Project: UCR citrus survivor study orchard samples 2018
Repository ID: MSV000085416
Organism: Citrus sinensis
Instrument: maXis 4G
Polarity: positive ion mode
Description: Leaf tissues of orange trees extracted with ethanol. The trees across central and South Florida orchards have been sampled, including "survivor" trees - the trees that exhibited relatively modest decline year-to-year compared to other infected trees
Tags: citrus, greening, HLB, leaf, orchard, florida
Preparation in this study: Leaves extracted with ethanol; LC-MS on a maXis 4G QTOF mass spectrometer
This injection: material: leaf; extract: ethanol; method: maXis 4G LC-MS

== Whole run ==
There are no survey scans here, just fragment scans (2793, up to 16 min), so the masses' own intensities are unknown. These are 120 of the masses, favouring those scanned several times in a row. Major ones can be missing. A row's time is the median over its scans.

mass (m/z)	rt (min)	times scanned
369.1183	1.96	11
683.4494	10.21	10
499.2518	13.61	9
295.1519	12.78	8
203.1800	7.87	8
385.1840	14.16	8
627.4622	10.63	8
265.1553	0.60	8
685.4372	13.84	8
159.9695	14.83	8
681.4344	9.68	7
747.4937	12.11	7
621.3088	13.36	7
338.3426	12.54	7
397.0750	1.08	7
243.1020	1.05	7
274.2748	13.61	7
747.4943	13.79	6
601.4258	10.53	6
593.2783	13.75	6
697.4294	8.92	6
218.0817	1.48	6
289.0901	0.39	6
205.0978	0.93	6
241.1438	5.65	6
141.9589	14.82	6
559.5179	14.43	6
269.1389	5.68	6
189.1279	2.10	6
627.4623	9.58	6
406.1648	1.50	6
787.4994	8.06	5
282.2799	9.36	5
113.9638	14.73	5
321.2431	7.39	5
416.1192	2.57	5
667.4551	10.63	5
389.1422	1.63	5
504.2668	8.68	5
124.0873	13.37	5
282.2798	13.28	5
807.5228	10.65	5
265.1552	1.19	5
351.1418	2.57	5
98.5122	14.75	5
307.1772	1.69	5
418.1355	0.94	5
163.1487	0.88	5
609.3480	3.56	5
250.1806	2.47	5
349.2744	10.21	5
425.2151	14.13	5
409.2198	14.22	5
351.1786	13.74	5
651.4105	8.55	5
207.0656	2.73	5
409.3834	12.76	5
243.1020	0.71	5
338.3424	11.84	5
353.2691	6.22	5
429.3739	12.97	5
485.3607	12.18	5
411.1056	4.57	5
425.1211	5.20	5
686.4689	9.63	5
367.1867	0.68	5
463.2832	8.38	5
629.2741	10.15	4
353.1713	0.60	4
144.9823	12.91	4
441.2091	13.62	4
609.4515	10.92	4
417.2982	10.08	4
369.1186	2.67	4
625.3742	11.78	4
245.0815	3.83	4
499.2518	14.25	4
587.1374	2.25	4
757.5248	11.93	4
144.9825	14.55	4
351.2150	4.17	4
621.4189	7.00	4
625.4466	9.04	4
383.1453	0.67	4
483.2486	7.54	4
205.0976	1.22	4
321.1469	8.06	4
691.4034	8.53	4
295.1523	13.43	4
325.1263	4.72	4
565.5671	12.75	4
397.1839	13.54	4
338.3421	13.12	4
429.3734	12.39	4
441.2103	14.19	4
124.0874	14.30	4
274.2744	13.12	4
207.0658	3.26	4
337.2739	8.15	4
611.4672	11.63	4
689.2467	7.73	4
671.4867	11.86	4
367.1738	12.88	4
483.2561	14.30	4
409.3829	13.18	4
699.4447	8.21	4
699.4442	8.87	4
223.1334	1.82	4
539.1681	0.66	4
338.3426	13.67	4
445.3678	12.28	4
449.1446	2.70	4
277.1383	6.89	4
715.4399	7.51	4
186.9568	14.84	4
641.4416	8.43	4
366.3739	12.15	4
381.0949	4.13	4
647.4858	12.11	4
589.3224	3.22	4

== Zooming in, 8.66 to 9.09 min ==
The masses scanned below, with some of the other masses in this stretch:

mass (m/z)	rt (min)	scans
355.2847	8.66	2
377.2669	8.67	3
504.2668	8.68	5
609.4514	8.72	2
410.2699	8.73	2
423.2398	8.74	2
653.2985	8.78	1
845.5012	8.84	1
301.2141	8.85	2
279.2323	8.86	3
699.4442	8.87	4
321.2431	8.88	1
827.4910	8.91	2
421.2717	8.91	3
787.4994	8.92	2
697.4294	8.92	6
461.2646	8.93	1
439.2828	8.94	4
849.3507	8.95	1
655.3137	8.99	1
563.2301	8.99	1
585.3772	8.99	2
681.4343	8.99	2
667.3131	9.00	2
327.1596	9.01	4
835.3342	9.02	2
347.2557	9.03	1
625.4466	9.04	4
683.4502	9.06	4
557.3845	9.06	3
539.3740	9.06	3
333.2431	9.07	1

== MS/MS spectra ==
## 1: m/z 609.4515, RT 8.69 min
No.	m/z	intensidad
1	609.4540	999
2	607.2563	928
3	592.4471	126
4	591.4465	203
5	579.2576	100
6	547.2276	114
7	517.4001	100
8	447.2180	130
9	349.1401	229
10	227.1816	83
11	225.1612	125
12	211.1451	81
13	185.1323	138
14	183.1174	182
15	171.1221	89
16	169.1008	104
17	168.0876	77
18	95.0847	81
Ion formula probably C39H61O5+.

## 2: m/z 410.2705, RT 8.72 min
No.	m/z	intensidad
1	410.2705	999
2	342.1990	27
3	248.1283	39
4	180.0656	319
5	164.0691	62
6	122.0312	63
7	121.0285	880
Ion formula probably C26H36NO3+. Confidence 0.81.
Annotated peaks:
  m/z 410.2705 C26H36NO3+ (precursor)
  m/z 248.1283 C14H18NO3+
  m/z 180.0656 C9H10NO3+
  m/z 121.0285 C7H5O2+

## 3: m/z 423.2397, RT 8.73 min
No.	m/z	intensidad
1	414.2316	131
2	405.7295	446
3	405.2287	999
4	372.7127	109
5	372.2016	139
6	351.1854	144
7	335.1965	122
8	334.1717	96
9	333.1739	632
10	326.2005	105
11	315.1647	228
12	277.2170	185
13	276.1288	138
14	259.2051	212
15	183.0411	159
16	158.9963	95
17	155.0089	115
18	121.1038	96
Ion formula probably C24H31N4O3+. Confidence 0.59.
Annotated peaks:
  m/z 405.2287 C24H29N4O2+ loss of H2O
  m/z 333.1739 C22H23NO2+•
  m/z 326.2005 C20H26N2O2+•
  m/z 259.2051 C18H27O+

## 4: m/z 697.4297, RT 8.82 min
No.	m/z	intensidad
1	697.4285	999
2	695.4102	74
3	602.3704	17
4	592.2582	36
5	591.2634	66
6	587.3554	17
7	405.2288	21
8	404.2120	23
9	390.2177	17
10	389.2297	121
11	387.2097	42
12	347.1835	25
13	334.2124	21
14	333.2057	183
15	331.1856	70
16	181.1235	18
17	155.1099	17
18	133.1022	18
Ion formula probably C39H62NaO9+. This scan alone may not settle the call. Confidence 0.76.
Annotated peaks:
  m/z 697.4285 C39H62NaO9+ (precursor)
  m/z 587.3554 C32H52NaO8+
  m/z 405.2288 C23H33O6+
  m/z 389.2297 C21H34NaO5+
  m/z 347.1835 C18H28NaO5+
  m/z 333.2057 C20H29O4+
  m/z 133.1022 C10H13+

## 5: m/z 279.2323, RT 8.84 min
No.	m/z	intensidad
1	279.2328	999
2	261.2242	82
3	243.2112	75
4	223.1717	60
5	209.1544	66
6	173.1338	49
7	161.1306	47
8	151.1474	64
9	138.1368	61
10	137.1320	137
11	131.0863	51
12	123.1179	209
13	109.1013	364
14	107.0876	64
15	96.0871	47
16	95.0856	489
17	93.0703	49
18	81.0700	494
Probably FA 18:3, C18H30O2, as [M+H]+. Confidence 0.81.
Annotated peaks:
  m/z 279.2328 C18H31O2+ (precursor)
  m/z 243.2112 C18H27+ loss of 2 H2O
  m/z 209.1544 C13H21O2+ loss of C5H10
  m/z 151.1474 C11H19+
  m/z 137.1320 C10H17+
  m/z 131.0863 C10H11+
  m/z 123.1179 C9H15+
  m/z 109.1013 C8H13+
  m/z 95.0856 C7H11+
  m/z 93.0703 C7H9+
  m/z 81.0700 C6H9+

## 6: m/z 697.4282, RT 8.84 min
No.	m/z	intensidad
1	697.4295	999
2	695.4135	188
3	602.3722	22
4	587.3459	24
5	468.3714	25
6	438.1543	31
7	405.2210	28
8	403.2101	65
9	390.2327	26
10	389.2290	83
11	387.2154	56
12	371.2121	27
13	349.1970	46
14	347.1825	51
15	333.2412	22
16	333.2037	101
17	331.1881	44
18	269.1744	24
Ion formula probably C39H62NaO9+. This scan alone may not settle the call.

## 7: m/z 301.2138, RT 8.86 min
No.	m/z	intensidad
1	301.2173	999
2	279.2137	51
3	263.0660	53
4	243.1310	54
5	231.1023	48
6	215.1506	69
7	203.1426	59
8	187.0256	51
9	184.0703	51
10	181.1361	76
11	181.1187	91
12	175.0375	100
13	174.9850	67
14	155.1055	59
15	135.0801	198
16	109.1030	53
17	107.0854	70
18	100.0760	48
Appears at about the same time as scan 5, and the two masses fit one molecule, C18H30O2, as [M+H]+ there and [M+Na]+ here. Going by this scan only: By mass alone: 107.0854 C8H11+, 100.0760 C5H10NO+.

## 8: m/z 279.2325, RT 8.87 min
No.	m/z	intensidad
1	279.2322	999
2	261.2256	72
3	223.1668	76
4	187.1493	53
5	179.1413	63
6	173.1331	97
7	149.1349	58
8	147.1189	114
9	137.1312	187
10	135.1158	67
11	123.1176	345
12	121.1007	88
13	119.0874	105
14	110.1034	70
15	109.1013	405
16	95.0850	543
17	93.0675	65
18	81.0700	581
Ion C18H31O2+, likely [M+H]+ of C18H30O2; structure open. This scan alone may not settle the call. Confidence 0.72.
Annotated peaks:
  m/z 279.2322 C18H31O2+ (precursor)
  m/z 123.1176 C9H15+
  m/z 121.1007 C9H13+
  m/z 109.1013 C8H13+
  m/z 95.0850 C7H11+
  m/z 81.0700 C6H9+

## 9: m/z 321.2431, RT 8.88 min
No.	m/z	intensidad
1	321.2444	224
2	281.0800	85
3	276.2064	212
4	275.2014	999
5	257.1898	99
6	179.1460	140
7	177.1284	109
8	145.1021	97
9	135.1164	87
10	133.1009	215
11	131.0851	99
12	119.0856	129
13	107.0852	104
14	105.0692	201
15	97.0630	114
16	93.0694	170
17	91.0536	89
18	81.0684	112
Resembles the [M+H-2H2O]+ spectrum of FA 18:2;O3 (m/z 293.2111); the precursor differs by +C2H4. (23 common, 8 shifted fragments) Ion formula C20H33O3+. Treat the relationship as a lead only.
Annotated peaks:
  m/z 321.2444 C20H33O3+ (precursor)
  m/z 275.2014 C18H27O2+ loss of C2H6O
  m/z 257.1898 C18H25O+
  m/z 177.1284 C12H17O+
  m/z 145.1021 C11H13+
  m/z 135.1164 C10H15+
  m/z 133.1009 C10H13+
  m/z 131.0851 C10H11+
  m/z 119.0856 C9H11+
  m/z 107.0852 C8H11+
  m/z 105.0692 C8H9+
  m/z 93.0694 C7H9+
  m/z 91.0536 C7H7+

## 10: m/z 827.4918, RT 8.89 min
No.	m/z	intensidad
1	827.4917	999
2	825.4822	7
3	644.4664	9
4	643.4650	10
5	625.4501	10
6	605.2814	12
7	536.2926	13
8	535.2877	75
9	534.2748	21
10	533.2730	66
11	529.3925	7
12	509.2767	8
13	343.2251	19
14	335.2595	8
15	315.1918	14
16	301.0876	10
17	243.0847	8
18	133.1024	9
Ion formula probably C45H72NaO12+. Confidence 0.83.
Annotated peaks:
  m/z 827.4917 C45H72NaO12+ (precursor)
  m/z 644.4664 C39H64O7+•
  m/z 625.4501 C32H65O11+
  m/z 535.2877 C27H44NaO9+
  m/z 509.2767 C27H41O9+
  m/z 343.2251 C20H32NaO3+
  m/z 335.2595 C21H35O3+
  m/z 243.0847 C9H16NaO6+

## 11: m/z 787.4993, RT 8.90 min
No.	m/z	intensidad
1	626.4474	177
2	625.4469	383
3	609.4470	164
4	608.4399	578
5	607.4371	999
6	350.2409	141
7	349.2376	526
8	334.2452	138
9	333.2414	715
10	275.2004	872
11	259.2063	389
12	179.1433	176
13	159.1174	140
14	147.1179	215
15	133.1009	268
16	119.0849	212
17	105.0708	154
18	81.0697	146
Precursor loses C6H10O5 to 625.4469, C6H12O6 to 607.4371. By mass alone: 159.1174 C12H15+, 133.1009 C10H13+, 81.0697 C6H9+.

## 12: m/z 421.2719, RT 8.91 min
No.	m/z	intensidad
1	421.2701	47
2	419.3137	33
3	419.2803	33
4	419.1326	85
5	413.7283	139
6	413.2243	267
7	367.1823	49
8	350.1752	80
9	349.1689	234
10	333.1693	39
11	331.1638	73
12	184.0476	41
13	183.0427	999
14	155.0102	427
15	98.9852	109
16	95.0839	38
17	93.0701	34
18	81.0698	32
Ion formula probably C21H42O6P+. This scan alone may not settle the call. Confidence 0.71.
Annotated peaks:
  m/z 421.2701 C21H42O6P+ (precursor)
  m/z 183.0427 C5H12O5P+
  m/z 155.0102 C3H8O5P+
  m/z 98.9852 H4O4P+

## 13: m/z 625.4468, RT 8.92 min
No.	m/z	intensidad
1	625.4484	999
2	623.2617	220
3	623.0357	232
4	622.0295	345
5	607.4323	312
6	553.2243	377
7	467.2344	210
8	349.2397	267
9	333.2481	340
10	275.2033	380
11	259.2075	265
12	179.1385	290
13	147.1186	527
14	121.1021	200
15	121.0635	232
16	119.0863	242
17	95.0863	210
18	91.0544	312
Ion formula probably C39H61O6+. This scan alone may not settle the call. Some main peaks are unassigned, so the spectrum may be mixed.

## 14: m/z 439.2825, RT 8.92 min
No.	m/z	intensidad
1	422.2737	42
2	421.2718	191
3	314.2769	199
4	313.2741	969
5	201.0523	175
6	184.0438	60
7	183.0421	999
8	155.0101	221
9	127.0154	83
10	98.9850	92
[M+H]+ of C21H43O7P; a weak lead is CCCCCCCCCCCCCCCC(=O)OCC(O)COP(=O)(O)OCC or something close to it. Confidence 0.67.
Annotated peaks:
  m/z 421.2718 C21H42O6P+ loss of H2O
  m/z 313.2741 C19H37O3+
  m/z 201.0523 C5H14O6P+
  m/z 183.0421 C5H12O5P+
  m/z 155.0101 C3H8O5P+
  m/z 127.0154 C2H8O4P+
  m/z 98.9850 H4O4P+

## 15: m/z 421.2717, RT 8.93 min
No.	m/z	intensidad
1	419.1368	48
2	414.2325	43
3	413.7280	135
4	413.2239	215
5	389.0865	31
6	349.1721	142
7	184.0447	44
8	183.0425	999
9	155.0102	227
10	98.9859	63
Comes out with scan 14, and together they fit one molecule, C21H43O7P, as [M+H]+ there and [M+H-H2O]+ here. So this ion is probably C21H42O6P+.
Structure candidates for C21H41O6P [M+H]+, most likely first:
  CPA(18:0/0:0), CCCCCCCCCCCCCCCCCC(=O)OCC1COP(=O)(O)O1, p=0.13
  CCCCCCCCCCCCCCCC(=O)OC=CCOP(=O)(O)OCC, p=0.08
  CCCCCCCC=CCCCCCCCCC1OCC(COP(=O)(O)O)O1, p=0.06
  not listed, p=0.73
Annotated peaks:
  m/z 183.0425 C5H12O5P+
  m/z 155.0102 C3H8O5P+

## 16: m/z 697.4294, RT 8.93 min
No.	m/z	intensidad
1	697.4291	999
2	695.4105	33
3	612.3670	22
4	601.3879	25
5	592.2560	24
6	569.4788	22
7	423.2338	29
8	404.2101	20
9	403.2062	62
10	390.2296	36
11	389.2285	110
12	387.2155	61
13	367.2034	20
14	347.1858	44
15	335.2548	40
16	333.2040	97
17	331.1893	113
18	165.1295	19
Ion formula probably C39H62NaO9+. Confidence 0.75.
Annotated peaks:
  m/z 697.4291 C39H62NaO9+ (precursor)
  m/z 423.2338 C21H36NaO7+
  m/z 389.2285 C21H34NaO5+
  m/z 347.1858 C20H27O5+
  m/z 335.2548 C19H36NaO3+
  m/z 333.2040 C18H30NaO4+

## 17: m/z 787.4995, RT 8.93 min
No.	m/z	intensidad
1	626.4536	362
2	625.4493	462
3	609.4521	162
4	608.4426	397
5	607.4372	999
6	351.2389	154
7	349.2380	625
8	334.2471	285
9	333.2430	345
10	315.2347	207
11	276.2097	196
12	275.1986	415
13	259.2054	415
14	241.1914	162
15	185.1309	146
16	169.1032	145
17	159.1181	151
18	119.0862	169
Precursor loses C6H12O6 to 607.4372. By mass alone: 119.0862 C9H11+.

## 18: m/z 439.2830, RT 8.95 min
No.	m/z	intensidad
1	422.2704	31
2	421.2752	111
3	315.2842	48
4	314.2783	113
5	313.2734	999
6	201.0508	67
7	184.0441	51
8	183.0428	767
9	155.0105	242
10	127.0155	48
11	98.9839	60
[M+H]+ of C21H43O7P; a weak lead is CCCCCCCCCCCCCCCC(=O)OCC(O)COP(=O)(O)OCC or something close to it. This scan alone may not settle the call. Confidence 0.55.
Annotated peaks:
  m/z 313.2734 C19H37O3+
  m/z 183.0428 C5H12O5P+
  m/z 155.0105 C3H8O5P+
  m/z 127.0155 C2H8O4P+
  m/z 98.9839 H4O4P+

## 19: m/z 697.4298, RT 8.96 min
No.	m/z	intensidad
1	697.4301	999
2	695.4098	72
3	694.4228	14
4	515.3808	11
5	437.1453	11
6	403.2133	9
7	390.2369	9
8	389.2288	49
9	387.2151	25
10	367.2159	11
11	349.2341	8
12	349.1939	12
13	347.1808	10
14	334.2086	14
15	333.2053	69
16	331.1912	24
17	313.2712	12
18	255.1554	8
Ion formula probably C39H62NaO9+. Confidence 0.77.
Annotated peaks:
  m/z 697.4301 C39H62NaO9+ (precursor)
  m/z 403.2133 C23H31O6+
  m/z 390.2369 C21H35NaO5+•
  m/z 389.2288 C21H34NaO5+
  m/z 387.2151 C21H32NaO5+
  m/z 349.2341 C19H34NaO4+
  m/z 347.1808 C27H23+
  m/z 331.1912 C20H27O4+

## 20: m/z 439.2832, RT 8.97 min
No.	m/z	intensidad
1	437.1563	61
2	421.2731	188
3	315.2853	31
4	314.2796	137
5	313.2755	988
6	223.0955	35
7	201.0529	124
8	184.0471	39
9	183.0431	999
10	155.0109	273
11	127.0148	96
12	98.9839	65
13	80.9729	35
The ion is C21H44O7P+. This scan alone may not settle the call.

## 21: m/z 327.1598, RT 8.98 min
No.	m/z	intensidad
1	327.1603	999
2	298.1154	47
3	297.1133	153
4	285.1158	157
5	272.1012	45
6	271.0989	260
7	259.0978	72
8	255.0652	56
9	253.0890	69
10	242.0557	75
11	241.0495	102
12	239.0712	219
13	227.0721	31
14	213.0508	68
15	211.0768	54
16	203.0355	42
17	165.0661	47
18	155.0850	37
The ion is C20H23O4+. This scan alone may not settle the call.

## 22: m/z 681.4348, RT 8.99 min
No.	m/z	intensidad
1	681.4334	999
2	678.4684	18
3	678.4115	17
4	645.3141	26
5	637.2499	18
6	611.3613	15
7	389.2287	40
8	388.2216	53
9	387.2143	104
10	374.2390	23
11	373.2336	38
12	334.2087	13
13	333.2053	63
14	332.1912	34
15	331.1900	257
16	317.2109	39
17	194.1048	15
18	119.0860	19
Ion formula probably C39H62NaO8+. Confidence 0.81.
Annotated peaks:
  m/z 681.4334 C39H62NaO8+ (precursor)
  m/z 389.2287 C21H34NaO5+
  m/z 388.2216 C21H33NaO5+•
  m/z 387.2143 C21H32NaO5+
  m/z 373.2336 C21H34NaO4+
  m/z 331.1900 C20H27O4+
  m/z 317.2109 C20H29O3+
  m/z 119.0860 C9H11+

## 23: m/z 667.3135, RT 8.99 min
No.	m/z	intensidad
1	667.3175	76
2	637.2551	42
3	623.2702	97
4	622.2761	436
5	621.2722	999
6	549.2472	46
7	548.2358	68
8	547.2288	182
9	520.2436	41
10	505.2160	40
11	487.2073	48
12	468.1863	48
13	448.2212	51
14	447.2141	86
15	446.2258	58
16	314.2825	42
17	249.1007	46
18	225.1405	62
Ion formula probably C38H43N4O7+. Confidence 0.51.
Annotated peaks:
  m/z 667.3175 C38H43N4O7+ (precursor)
  m/z 621.2722 C36H37N4O6+ loss of C2H6O
  m/z 548.2358 C37H30N3O2+
  m/z 520.2436 C29H34N3O6+
  m/z 447.2141 C23H31N2O7+

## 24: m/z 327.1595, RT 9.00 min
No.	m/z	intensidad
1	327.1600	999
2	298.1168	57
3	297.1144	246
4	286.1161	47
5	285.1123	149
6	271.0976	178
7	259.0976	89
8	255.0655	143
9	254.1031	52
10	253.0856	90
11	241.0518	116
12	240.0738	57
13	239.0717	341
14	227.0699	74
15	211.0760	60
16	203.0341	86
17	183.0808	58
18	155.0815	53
The ion is C20H23O4+. This scan alone may not settle the call.

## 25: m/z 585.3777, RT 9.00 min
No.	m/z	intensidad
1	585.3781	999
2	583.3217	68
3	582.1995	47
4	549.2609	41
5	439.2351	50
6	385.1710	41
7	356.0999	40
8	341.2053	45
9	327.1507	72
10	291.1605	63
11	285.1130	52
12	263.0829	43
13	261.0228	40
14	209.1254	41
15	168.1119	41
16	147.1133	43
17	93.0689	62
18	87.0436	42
Ion formula probably C33H54NaO7+. This scan alone may not settle the call.

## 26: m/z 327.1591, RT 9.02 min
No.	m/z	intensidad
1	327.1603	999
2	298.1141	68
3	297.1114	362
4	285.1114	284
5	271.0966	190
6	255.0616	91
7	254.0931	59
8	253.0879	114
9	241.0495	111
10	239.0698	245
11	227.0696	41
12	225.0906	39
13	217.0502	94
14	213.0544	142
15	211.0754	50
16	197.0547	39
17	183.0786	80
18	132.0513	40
Ion C20H23O4+, likely [M+H]+ of C20H22O4; structure open. Confidence 0.96.
Structure candidates for C20H22O4 [M+H]+, most likely first:
  Dentatin, C=CC(C)(C)c1c2c(c(OC)c3ccc(=O)oc13)C=CC(C)(C)O2, p=0.29
  C=CC(C)(C)c1c(OC)c2c(c3ccc(=O)oc13)OC(C)(C)C=C2, p=0.17
  not listed, p=0.54
Annotated peaks:
  m/z 327.1603 C20H23O4+ (precursor)
  m/z 297.1114 C18H17O4+ loss of C2H6
  m/z 285.1114 C17H17O4+ loss of C3H6
  m/z 271.0966 C16H15O4+ loss of C4H8
  m/z 254.0931 C16H14O3+•
  m/z 241.0495 C14H9O4+ loss of C6H14
  m/z 239.0698 C15H11O3+ loss of C5H12O
  m/z 227.0696 C14H11O3+
  m/z 225.0906 C15H13O2+
  m/z 217.0502 C12H9O4+
  m/z 213.0544 C13H9O3+
  m/z 211.0754 C14H11O2+

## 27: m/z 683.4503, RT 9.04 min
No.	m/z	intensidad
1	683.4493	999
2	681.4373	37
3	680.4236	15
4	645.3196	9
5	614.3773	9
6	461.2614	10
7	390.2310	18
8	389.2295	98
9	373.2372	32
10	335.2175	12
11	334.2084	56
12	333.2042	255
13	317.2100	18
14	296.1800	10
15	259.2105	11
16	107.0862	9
Ion C39H64NaO8+, likely [M+Na]+ of C39H64O8; structure open. Confidence 0.93. Likely class: Fatty Acyls.
Annotated peaks:
  m/z 683.4493 C39H64NaO8+ (precursor)
  m/z 389.2295 C21H34NaO5+
  m/z 373.2372 C23H33O4+
  m/z 333.2042 C18H30NaO4+

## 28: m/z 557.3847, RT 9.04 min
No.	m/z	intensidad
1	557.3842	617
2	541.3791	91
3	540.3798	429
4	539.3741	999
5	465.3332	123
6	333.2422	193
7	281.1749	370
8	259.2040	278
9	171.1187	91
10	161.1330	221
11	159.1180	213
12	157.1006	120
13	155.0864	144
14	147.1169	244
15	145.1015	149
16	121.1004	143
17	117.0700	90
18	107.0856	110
The ion is C34H53O6+. Confidence 0.98.
Annotated peaks:
  m/z 557.3842 C34H53O6+ (precursor)
  m/z 539.3741 C34H51O5+ loss of H2O
  m/z 333.2422 C21H33O3+
  m/z 281.1749 C16H25O4+
  m/z 161.1330 C12H17+
  m/z 157.1006 C12H13+
  m/z 155.0864 C12H11+
  m/z 147.1169 C11H15+
  m/z 145.1015 C11H13+
  m/z 121.1004 C9H13+
  m/z 117.0700 C9H9+
  m/z 107.0856 C8H11+

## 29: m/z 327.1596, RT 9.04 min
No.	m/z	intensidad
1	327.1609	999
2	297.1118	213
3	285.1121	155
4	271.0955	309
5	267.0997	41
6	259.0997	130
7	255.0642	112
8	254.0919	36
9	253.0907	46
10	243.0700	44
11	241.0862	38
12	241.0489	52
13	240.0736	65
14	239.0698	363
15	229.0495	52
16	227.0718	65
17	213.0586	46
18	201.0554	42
Ion C20H23O4+, likely [M+H]+ of C20H22O4; structure open. Confidence 0.96.
Structure candidates for C20H22O4 [M+H]+, most likely first:
  Dentatin, C=CC(C)(C)c1c2c(c(OC)c3ccc(=O)oc13)C=CC(C)(C)O2, p=0.29
  C=CC(C)(C)c1c(OC)c2c(c3ccc(=O)oc13)OC(C)(C)C=C2, p=0.17
  not listed, p=0.54
Annotated peaks:
  m/z 327.1609 C20H23O4+ (precursor)
  m/z 297.1118 C18H17O4+ loss of C2H6
  m/z 285.1121 C17H17O4+ loss of C3H6
  m/z 271.0955 C16H15O4+ loss of C4H8
  m/z 241.0862 C15H13O3+ loss of C5H10O
  m/z 241.0489 C14H9O4+ loss of C6H14
  m/z 239.0698 C15H11O3+ loss of C5H12O
  m/z 229.0495 C13H9O4+ loss of C7H14
  m/z 201.0554 C12H9O3+

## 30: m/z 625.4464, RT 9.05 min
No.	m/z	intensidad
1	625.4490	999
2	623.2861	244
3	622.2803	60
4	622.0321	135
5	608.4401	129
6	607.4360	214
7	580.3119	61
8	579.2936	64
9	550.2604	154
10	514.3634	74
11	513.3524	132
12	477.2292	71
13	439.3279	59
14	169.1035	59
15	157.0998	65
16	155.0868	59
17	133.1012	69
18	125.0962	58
Ion formula probably C39H61O6+. This scan alone may not settle the call.

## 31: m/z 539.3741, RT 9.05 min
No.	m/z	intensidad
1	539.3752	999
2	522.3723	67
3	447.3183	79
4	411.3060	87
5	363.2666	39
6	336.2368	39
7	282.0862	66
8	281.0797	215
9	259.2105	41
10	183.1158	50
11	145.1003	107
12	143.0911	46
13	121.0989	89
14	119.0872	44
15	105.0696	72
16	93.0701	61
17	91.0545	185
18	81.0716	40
Ion formula probably C34H51O5+.

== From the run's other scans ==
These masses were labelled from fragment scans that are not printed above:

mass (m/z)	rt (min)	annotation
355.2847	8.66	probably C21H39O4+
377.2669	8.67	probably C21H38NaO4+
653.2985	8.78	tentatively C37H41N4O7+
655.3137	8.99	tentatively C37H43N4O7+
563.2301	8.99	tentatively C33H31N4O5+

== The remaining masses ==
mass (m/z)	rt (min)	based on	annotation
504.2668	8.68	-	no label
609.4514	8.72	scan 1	tentatively C39H61O5+
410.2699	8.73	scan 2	tentatively C26H36NO3+
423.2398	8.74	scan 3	tentatively C24H31N4O3+
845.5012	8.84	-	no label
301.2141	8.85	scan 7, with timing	probably [M+Na]+ of the molecule that gives 279.2323 (likely FA 18:3)
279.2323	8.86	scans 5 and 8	likely FA 18:3, C18H30O2 [M+H]+
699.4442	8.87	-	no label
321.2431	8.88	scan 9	C20H33O3+
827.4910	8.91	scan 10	tentatively C45H72NaO12+
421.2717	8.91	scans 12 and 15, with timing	probably [M+H-H2O]+ of the molecule that gives 439.2828 (tentatively CCCCCCCCCCCCCCCC(=O)OCC(O)COP(=O)(O)OCC or an isomer)
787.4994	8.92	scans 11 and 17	no label
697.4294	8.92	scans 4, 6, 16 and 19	tentatively C39H62NaO9+
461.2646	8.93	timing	probably [M+Na]+ of the molecule that gives 439.2828 (tentatively CCCCCCCCCCCCCCCC(=O)OCC(O)COP(=O)(O)OCC or an isomer)
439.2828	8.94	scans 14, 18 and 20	tentatively CCCCCCCCCCCCCCCC(=O)OCC(O)COP(=O)(O)OCC or an isomer, C21H43O7P [M+H]+
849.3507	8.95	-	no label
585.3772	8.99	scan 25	tentatively C33H54NaO7+
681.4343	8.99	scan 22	tentatively C39H62NaO8+
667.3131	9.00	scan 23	tentatively C38H43N4O7+
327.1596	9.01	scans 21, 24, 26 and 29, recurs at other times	probably C20H22O4 [M+H]+ (perhaps background, or a peak's tail)
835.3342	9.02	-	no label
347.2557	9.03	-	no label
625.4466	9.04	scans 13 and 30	tentatively C39H61O6+ (the spectrum may be mixed)
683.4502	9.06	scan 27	probably C39H64O8 [M+Na]+
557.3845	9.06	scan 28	C34H53O6+
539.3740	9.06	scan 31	tentatively C34H51O5+
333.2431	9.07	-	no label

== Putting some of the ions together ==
- At 8.86 min, 2 masses probably come from one molecule, likely FA 18:3 (C18H30O2): 279.2323 [M+H]+ and 301.2141 [M+Na]+.
- At 8.94 min, 3 masses probably come from one molecule, tentatively CCCCCCCCCCCCCCCC(=O)OCC(O)COP(=O)(O)OCC or an isomer (C21H43O7P): 439.2828 [M+H]+, 461.2646 [M+Na]+ and 421.2717 [M+H-H2O]+.